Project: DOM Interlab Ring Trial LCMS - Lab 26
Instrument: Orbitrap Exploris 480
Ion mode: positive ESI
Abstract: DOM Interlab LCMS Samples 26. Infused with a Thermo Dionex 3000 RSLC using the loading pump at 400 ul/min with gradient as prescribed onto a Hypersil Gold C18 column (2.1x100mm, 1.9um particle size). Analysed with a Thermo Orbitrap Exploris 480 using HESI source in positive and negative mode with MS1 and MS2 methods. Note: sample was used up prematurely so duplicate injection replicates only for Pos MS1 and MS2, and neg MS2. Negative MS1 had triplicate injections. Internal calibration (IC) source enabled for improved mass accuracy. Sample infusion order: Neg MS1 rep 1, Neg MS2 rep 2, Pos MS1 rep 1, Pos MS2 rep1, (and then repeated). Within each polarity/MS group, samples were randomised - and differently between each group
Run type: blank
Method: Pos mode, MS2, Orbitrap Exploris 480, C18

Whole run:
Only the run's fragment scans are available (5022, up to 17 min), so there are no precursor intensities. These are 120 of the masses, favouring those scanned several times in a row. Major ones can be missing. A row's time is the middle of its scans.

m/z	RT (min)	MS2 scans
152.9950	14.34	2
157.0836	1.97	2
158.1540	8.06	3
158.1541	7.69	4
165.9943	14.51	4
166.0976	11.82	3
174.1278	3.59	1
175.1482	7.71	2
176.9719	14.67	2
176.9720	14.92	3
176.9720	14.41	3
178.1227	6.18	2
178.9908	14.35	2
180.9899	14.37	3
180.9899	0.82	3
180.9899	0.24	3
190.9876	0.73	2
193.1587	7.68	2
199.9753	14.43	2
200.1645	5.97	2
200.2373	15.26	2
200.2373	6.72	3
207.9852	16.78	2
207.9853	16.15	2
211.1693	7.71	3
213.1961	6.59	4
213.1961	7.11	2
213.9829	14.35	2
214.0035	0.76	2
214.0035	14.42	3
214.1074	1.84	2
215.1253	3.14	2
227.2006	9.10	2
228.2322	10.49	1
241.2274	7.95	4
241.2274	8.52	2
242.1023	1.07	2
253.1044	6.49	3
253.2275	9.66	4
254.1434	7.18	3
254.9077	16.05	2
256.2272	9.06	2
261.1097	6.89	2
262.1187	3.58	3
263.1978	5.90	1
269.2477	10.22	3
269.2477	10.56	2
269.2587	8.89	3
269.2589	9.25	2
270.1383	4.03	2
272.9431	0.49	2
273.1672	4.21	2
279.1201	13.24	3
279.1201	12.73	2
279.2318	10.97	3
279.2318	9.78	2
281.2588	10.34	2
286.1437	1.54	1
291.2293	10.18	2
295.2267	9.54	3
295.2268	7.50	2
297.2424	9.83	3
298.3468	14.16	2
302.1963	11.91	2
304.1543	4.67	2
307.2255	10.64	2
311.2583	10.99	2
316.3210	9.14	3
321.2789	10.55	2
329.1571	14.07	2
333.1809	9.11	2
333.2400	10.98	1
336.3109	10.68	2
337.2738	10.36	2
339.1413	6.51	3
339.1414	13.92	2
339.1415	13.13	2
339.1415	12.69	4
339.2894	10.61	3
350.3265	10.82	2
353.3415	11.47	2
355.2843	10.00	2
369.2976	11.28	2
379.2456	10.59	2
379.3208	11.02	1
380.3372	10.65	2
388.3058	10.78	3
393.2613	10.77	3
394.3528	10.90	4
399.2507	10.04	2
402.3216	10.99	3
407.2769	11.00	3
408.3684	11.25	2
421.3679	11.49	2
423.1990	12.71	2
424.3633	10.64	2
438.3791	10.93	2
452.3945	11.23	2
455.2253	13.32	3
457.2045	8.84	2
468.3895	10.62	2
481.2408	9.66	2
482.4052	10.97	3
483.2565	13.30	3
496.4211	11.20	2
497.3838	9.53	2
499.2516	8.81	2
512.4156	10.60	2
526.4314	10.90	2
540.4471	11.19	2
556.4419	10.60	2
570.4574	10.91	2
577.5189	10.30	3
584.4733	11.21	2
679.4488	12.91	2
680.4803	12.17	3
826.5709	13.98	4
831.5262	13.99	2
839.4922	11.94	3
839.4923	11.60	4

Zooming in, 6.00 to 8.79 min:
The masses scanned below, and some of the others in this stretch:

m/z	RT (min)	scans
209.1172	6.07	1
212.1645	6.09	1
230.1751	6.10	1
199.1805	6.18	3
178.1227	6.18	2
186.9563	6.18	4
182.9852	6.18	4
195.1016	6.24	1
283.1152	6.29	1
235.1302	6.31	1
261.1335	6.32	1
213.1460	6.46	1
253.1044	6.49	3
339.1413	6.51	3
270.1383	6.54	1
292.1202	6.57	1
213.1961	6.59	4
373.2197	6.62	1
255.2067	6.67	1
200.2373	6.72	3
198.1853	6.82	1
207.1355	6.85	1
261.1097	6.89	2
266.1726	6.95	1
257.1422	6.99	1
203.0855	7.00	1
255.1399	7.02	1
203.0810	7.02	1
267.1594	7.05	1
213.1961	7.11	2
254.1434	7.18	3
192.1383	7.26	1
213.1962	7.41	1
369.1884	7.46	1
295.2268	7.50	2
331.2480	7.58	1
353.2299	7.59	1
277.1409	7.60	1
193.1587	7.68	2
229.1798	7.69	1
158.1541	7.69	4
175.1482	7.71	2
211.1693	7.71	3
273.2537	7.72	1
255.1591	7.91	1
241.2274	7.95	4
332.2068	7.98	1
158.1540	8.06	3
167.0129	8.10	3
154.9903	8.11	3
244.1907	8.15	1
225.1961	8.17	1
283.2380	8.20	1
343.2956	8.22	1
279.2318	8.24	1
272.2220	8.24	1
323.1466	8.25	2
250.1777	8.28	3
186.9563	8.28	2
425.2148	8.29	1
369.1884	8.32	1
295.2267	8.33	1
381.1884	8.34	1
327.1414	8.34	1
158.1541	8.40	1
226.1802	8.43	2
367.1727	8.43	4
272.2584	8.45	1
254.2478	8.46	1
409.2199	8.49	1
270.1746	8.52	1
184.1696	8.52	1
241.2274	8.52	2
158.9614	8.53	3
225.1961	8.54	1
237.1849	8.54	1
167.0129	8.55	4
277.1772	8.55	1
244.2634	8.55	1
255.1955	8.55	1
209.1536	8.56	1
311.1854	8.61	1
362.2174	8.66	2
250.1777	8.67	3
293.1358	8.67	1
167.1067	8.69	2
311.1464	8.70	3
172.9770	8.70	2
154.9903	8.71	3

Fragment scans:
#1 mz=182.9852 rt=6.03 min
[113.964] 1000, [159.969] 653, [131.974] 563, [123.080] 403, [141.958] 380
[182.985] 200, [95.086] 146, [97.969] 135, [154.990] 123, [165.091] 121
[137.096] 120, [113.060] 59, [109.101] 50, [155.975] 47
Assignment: Reads as iron adduct ion (FeC5H7N2O2+). This scan alone may not settle the call. Confidence 0.92.

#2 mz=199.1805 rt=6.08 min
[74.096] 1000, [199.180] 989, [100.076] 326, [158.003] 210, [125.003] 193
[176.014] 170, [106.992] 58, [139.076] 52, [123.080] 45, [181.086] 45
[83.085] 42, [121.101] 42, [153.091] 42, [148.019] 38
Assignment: [M+H]+ of C11H22N2O; a weak lead is 3-cyclohexyl-1,1-diethylurea, CCN(CC)C(=O)NC1CCCCC1 or something close to it. Confidence 0.50. Likely class: Organic carbonic acids and derivatives.
Ranked candidates for C11H22N2O [M+H]+: 3-cyclohexyl-1,1-diethylurea, CCN(CC)C(=O)NC1CCCCC1, p=47% | none of these, p=53%
Assigned peaks: 74.096: C4H12N+ (loss of C7H11NO) | 83.085: C6H11+ (loss of C5H12N2O) | 100.076: C5H10NO+ (loss of C6H13N) | 121.101: C9H13+ | 199.180: C11H23N2O+ precursor

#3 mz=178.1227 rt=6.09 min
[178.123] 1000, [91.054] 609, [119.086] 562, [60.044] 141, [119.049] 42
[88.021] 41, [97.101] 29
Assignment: [M+H]+ of C11H15NO; best candidate, uncertain: CC(=O)NC(C)Cc1ccccc1. Confidence 0.57. Likely class: Benzene and substituted derivatives.
Ranked candidates for C11H15NO [M+H]+: CC(=O)NC(C)Cc1ccccc1, p=57% | none of these, p=43%
Assigned peaks: 60.044: C2H6NO+ (loss of C9H10) | 91.054: C7H7+ (loss of C4H9NO) | 97.101: C7H13+ (loss of C4H3NO) | 119.049: C8H7O+ (loss of C3H9N) | 119.086: C9H11+ (loss of C2H5NO) | 178.123: C11H16NO+ precursor

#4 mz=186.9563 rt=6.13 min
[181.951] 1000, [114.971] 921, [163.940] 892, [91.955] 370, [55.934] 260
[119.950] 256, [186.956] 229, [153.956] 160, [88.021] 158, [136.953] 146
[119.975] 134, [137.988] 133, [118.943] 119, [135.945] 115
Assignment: Likely inorganic or metal-containing ion. Confidence 0.80.

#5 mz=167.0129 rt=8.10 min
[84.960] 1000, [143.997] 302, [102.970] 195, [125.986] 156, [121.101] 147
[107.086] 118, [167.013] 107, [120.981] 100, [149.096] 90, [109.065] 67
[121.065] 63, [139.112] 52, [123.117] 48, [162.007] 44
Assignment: Likely inorganic or metal-containing ion. Confidence 0.80.

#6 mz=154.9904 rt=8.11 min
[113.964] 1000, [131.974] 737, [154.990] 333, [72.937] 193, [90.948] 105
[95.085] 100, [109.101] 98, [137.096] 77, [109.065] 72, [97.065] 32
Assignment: Reads as iron adduct ion (FeC4H7N2O+). Confidence 0.92.

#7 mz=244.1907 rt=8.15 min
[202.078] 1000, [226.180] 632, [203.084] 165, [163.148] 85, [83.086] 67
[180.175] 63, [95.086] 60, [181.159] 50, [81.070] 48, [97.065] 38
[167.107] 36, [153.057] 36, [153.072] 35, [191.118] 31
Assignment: Likely formula C13H25NO3 ([M+H]+, ion C13H26NO3+). Some main peaks are unassigned, so the spectrum may be mixed.

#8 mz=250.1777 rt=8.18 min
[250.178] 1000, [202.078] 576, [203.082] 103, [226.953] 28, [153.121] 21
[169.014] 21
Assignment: The ion is C13H25NNaO2+. This ion alone may not settle the call.

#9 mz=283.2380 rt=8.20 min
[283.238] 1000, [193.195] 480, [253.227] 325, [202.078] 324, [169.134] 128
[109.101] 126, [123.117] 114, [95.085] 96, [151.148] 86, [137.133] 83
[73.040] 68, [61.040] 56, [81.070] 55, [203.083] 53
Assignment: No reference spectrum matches. No formula scored well. Mass differences fit CH2O to 253.227. Fragments with one fitting formula: 169.134 C9H17N2O+, 151.148 C11H19+, 137.133 C10H17+, 123.117 C9H15+, 109.101 C8H13+, 95.085 C7H11+, 81.070 C6H9+, 73.040 C2H5N2O+.

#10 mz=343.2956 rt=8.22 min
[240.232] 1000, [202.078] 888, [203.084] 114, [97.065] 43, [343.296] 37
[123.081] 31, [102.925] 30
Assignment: Ion formula probably C19H39N2O3+. Some main peaks are unassigned, so the spectrum may be mixed.

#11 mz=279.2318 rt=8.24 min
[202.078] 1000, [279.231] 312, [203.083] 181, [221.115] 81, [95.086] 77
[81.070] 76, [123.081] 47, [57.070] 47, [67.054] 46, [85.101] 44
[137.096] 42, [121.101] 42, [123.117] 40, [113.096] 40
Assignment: The ion is C18H31O2+.

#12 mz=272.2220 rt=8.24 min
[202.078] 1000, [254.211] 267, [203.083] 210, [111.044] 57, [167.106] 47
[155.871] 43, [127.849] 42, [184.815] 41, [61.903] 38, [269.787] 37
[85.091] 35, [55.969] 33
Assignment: Ion formula probably C15H30NO3+. Some main peaks are unassigned, so the spectrum may be mixed.

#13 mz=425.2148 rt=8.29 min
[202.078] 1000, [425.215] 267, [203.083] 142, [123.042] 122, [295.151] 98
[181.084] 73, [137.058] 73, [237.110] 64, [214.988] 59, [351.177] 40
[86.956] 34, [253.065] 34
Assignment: Ion formula probably C20H34NaO8+. This spectrum alone may not be enough to confirm it. Confidence 0.62.
Assigned peaks: 123.042: C5H8NaO2+ | 137.058: C6H10NaO2+ | 181.084: C8H14NaO3+ | 237.110: C11H18NaO4+ (loss of C9H16O4) | 295.151: C14H24NaO5+ (loss of C6H10O3) | 351.177: C17H28NaO6+ (loss of C3H6O2) | 425.215: C20H34NaO8+ precursor

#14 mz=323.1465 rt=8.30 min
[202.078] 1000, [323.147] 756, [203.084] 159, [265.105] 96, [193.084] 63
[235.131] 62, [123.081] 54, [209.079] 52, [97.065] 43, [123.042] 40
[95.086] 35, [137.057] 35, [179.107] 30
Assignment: Ion formula probably C15H24NaO6+.

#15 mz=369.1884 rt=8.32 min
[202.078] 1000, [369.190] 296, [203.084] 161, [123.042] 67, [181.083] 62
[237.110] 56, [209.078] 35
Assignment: Ion formula probably C17H30NaO7+.

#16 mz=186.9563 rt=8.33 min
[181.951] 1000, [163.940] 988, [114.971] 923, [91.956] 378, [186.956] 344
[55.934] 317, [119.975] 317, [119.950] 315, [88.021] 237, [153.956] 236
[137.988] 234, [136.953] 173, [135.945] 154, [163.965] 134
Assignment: Likely inorganic or metal-containing ion. Confidence 0.80.

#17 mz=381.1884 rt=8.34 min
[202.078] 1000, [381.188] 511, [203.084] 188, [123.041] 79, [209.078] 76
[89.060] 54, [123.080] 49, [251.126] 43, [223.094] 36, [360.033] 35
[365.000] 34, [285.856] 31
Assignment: Likely formula C18H30O7 ([M+Na]+, ion C18H30NaO7+).

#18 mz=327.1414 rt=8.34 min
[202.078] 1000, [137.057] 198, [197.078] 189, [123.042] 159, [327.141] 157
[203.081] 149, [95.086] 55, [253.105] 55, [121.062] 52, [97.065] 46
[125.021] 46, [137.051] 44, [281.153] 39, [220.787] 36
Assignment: Ion formula probably C14H24NaO7+. Some main peaks are unassigned, so the spectrum may be mixed.

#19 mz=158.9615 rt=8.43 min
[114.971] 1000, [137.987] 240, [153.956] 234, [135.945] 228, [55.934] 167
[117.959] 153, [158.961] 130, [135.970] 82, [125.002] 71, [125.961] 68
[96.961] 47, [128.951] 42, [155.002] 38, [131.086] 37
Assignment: Likely salt cluster ion. Confidence 0.80.

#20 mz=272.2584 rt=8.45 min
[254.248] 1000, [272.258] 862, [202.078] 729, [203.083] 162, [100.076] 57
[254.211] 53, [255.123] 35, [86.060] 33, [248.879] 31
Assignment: Likely formula C16H33NO2 ([M+H]+, ion C16H34NO2+). Confidence 0.72.
Assigned peaks: 100.076: C5H10NO+ (loss of C11H24O) | 254.248: C16H32NO+ (loss of H2O) | 272.258: C16H34NO2+ precursor

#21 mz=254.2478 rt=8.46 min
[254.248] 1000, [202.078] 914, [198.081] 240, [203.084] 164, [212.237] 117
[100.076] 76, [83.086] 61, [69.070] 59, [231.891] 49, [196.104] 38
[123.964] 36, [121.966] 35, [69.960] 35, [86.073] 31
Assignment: Appears at about the same time as scan 20, and the two masses fit one molecule, C16H33NO2, as [M+H]+ there and [M+H-H2O]+ here. That would make the ion C16H32NO+.

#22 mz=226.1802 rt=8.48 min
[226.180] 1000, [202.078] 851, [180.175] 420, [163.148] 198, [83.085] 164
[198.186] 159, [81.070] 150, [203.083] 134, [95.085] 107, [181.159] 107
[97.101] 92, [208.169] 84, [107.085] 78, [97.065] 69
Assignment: The ion is C13H24NO2+. Confidence 0.99.
Assigned peaks: 81.070: C6H9+ (loss of C7H15NO2) | 83.085: C6H11+ (loss of C7H13NO2) | 95.085: C7H11+ (loss of C6H13NO2) | 97.065: C6H9O+ (loss of C7H15NO) | 97.101: C7H13+ (loss of C6H11NO2) | 107.085: C8H11+ (loss of C5H13NO2) | 163.148: C12H19+ (loss of CH5NO2) | 180.175: C12H22N+ (loss of CH2O2) | 181.159: C12H21O+ (loss of CH3NO) | 198.186: C12H24NO+ (loss of CO) | 208.169: C13H22NO+ (loss of H2O) | 226.180: C13H24NO2+ precursor

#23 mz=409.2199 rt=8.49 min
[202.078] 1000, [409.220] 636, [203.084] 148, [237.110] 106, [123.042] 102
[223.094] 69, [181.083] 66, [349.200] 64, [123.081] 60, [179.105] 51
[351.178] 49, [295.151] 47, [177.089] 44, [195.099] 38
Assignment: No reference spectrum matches. Formula candidates: C20H34NaO7+, score 0.17.

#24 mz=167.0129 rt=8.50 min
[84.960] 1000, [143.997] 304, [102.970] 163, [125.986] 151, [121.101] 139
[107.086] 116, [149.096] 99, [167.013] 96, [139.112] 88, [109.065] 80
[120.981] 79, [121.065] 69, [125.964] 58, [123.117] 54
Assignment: Likely inorganic or metal-containing ion. Confidence 0.80.

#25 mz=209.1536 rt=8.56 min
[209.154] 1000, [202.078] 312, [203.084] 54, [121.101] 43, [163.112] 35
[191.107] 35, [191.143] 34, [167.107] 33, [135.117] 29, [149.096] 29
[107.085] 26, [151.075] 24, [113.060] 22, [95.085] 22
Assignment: Likely formula C13H20O2 ([M+H]+, ion C13H21O2+).

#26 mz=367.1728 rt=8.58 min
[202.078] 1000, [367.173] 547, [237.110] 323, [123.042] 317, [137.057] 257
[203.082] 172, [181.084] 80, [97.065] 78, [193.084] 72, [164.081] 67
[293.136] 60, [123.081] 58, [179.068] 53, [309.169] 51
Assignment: Likely formula C17H28O7 ([M+Na]+, ion C17H28NaO7+).

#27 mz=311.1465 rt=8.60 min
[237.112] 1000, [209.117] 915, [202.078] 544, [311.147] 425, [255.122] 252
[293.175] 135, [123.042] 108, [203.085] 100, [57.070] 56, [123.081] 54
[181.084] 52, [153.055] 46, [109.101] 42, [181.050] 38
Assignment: Ion formula probably C14H24NaO6+. Confidence 0.61.
Assigned peaks: 57.070: C4H9+ | 109.101: C8H13+ | 123.042: C5H8NaO2+ (loss of C9H16O4) | 153.055: C8H9O3+ | 181.084: C8H14NaO3+ (loss of C6H10O3) | 209.117: C12H17O3+ | 237.112: C13H17O4+ | 255.122: C13H19O5+ | 311.147: C14H24NaO6+ precursor

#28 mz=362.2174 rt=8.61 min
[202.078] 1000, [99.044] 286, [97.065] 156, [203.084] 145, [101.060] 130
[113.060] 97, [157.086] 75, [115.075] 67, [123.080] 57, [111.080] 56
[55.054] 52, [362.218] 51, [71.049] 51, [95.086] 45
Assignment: Ion formula probably C17H32NO7+. This ion alone may not settle the call. Some main peaks are unassigned, so the spectrum may be mixed.

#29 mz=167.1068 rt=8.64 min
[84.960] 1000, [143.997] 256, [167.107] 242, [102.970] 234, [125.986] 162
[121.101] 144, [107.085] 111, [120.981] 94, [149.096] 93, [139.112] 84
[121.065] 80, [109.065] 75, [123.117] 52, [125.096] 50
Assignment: Ion formula probably C10H15O2+. Some main peaks are unassigned, so the spectrum may be mixed.

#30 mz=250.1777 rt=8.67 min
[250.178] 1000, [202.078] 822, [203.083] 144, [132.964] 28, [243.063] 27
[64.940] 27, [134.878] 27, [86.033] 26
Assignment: The ion is C13H25NNaO2+. This ion alone may not settle the call.

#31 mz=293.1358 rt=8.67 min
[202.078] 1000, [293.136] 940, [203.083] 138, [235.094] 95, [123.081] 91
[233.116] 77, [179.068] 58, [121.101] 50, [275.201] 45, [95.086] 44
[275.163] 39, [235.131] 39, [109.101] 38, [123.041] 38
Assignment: The ion is C14H22NaO5+. This ion alone may not settle the call.

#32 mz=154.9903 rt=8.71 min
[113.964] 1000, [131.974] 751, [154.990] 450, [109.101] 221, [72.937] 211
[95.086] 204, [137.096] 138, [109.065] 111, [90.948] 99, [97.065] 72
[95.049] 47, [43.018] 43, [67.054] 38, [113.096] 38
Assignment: Reads as iron adduct ion (FeC4H7N2O+). Confidence 0.92.

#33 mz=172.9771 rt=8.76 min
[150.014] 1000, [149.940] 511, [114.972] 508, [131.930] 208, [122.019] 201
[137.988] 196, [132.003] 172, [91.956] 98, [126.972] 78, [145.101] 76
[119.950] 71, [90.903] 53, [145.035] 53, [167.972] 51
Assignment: Likely inorganic or metal-containing ion. Confidence 0.80.

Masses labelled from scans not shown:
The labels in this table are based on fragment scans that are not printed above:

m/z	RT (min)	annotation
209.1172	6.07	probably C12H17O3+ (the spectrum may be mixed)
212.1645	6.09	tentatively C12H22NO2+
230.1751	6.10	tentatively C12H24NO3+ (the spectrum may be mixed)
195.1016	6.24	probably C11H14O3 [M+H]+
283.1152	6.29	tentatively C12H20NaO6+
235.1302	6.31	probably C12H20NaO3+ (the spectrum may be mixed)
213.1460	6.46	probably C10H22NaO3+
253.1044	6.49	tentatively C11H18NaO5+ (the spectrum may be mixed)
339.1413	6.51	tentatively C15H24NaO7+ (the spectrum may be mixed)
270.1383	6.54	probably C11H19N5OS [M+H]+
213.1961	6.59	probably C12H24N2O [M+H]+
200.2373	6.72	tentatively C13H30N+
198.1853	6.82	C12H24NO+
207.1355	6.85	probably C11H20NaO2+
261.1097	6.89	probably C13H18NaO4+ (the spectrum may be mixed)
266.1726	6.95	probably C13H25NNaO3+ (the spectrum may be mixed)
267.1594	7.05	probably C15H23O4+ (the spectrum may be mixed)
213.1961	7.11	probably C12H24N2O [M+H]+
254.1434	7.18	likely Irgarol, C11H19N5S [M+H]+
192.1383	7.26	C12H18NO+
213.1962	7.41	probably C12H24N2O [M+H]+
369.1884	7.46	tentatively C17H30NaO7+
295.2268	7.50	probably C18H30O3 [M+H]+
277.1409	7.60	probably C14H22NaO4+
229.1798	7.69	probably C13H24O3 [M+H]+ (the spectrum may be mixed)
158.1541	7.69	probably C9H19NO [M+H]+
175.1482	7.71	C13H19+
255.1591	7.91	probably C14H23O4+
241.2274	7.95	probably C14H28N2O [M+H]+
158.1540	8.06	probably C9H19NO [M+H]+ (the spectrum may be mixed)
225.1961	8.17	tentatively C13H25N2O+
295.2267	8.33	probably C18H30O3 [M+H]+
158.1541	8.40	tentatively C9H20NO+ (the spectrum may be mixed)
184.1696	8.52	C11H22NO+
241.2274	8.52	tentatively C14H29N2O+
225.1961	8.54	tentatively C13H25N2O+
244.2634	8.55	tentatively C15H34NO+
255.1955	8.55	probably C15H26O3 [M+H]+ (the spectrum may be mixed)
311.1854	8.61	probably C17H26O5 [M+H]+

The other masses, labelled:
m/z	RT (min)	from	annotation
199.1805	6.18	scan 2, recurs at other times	tentatively 3-cyclohexyl-1,1-diethylurea or an isomer, C11H22N2O [M+H]+ (perhaps background, or a peak's tail)
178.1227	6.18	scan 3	tentatively CC(=O)NC(C)Cc1ccccc1, C11H15NO [M+H]+
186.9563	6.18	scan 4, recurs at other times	probably an inorganic or metal-containing ion (perhaps background, or a peak's tail)
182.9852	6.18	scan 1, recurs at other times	probably an iron adduct ion (perhaps background, or a peak's tail)
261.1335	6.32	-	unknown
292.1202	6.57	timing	probably [M+Na]+ of the molecule that gives 270.1383 (C11H19N5OS)
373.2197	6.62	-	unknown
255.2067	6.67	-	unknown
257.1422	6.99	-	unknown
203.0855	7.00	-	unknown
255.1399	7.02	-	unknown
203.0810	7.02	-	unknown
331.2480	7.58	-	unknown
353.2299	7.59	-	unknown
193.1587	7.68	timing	probably [M+H-2H2O]+ of the molecule that gives 229.1798 (C13H24O3)
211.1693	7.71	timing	probably [M+H-H2O]+ of the molecule that gives 229.1798 (C13H24O3)
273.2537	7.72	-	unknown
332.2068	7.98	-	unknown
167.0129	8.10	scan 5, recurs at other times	probably an inorganic or metal-containing ion (perhaps background, or a peak's tail)
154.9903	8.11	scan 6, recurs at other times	probably an iron adduct ion (perhaps background, or a peak's tail)
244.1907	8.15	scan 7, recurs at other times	probably C13H25NO3 [M+H]+ (the spectrum may be mixed) (perhaps background, or a peak's tail)
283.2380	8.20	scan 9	unknown
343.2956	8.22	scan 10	tentatively C19H39N2O3+ (the spectrum may be mixed)
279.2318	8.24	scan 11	probably C18H31O2+
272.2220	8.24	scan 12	tentatively C15H30NO3+ (the spectrum may be mixed)
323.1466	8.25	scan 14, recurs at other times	tentatively C15H24NaO6+ (perhaps background, or a peak's tail)
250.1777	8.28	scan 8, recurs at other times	probably C13H25NNaO2+ (perhaps background, or a peak's tail)
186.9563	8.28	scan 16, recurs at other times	probably an inorganic or metal-containing ion (perhaps background, or a peak's tail)
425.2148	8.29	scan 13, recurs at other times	tentatively C20H34NaO8+ (perhaps background, or a peak's tail)
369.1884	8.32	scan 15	tentatively C17H30NaO7+
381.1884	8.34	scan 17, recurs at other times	probably C18H30O7 [M+Na]+ (perhaps background, or a peak's tail)
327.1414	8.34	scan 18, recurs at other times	tentatively C14H24NaO7+ (the spectrum may be mixed) (perhaps background, or a peak's tail)
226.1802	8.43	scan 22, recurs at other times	C13H24NO2+ (perhaps background, or a peak's tail)
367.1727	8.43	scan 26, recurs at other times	probably C17H28O7 [M+Na]+ (perhaps background, or a peak's tail)
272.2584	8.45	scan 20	probably C16H33NO2 [M+H]+
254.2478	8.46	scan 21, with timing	probably [M+H-H2O]+ of the molecule that gives 272.2584 (C16H33NO2)
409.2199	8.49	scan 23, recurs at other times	unknown (perhaps background, or a peak's tail)
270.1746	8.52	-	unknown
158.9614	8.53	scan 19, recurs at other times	probably a salt cluster ion (perhaps background, or a peak's tail)
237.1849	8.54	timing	probably [M+H-H2O]+ of the molecule that gives 255.1955 (C15H26O3)
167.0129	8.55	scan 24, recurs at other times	probably an inorganic or metal-containing ion (perhaps background, or a peak's tail)
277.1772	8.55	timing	probably [M+Na]+ of the molecule that gives 255.1955 (C15H26O3)
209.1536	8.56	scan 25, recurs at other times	probably C13H20O2 [M+H]+ (perhaps background, or a peak's tail)
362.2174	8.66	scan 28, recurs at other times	tentatively C17H32NO7+ (the spectrum may be mixed) (perhaps background, or a peak's tail)
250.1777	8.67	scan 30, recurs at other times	probably C13H25NNaO2+ (perhaps background, or a peak's tail)
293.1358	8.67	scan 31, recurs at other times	probably C14H22NaO5+ (perhaps background, or a peak's tail)
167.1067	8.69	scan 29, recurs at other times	tentatively C10H15O2+ (the spectrum may be mixed) (perhaps background, or a peak's tail)
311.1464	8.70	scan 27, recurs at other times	tentatively C14H24NaO6+ (perhaps background, or a peak's tail)
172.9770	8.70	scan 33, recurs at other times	probably an inorganic or metal-containing ion (perhaps background, or a peak's tail)
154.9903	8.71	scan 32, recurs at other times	probably an iron adduct ion (perhaps background, or a peak's tail)

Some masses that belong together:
- At 6.54 min, 2 masses probably come from one molecule, C11H19N5OS: 270.1383 [M+H]+ and 292.1202 [M+Na]+.
- At 7.69 min, 3 masses probably come from one molecule, C13H24O3: 229.1798 [M+H]+, 211.1693 [M+H-H2O]+ and 193.1587 [M+H-2H2O]+.
- At 8.45 min, 2 masses probably come from one molecule, C16H33NO2: 272.2584 [M+H]+ and 254.2478 [M+H-H2O]+.
- At 8.55 min, 3 masses probably come from one molecule, C15H26O3: 255.1955 [M+H]+, 277.1772 [M+Na]+ and 237.1849 [M+H-H2O]+.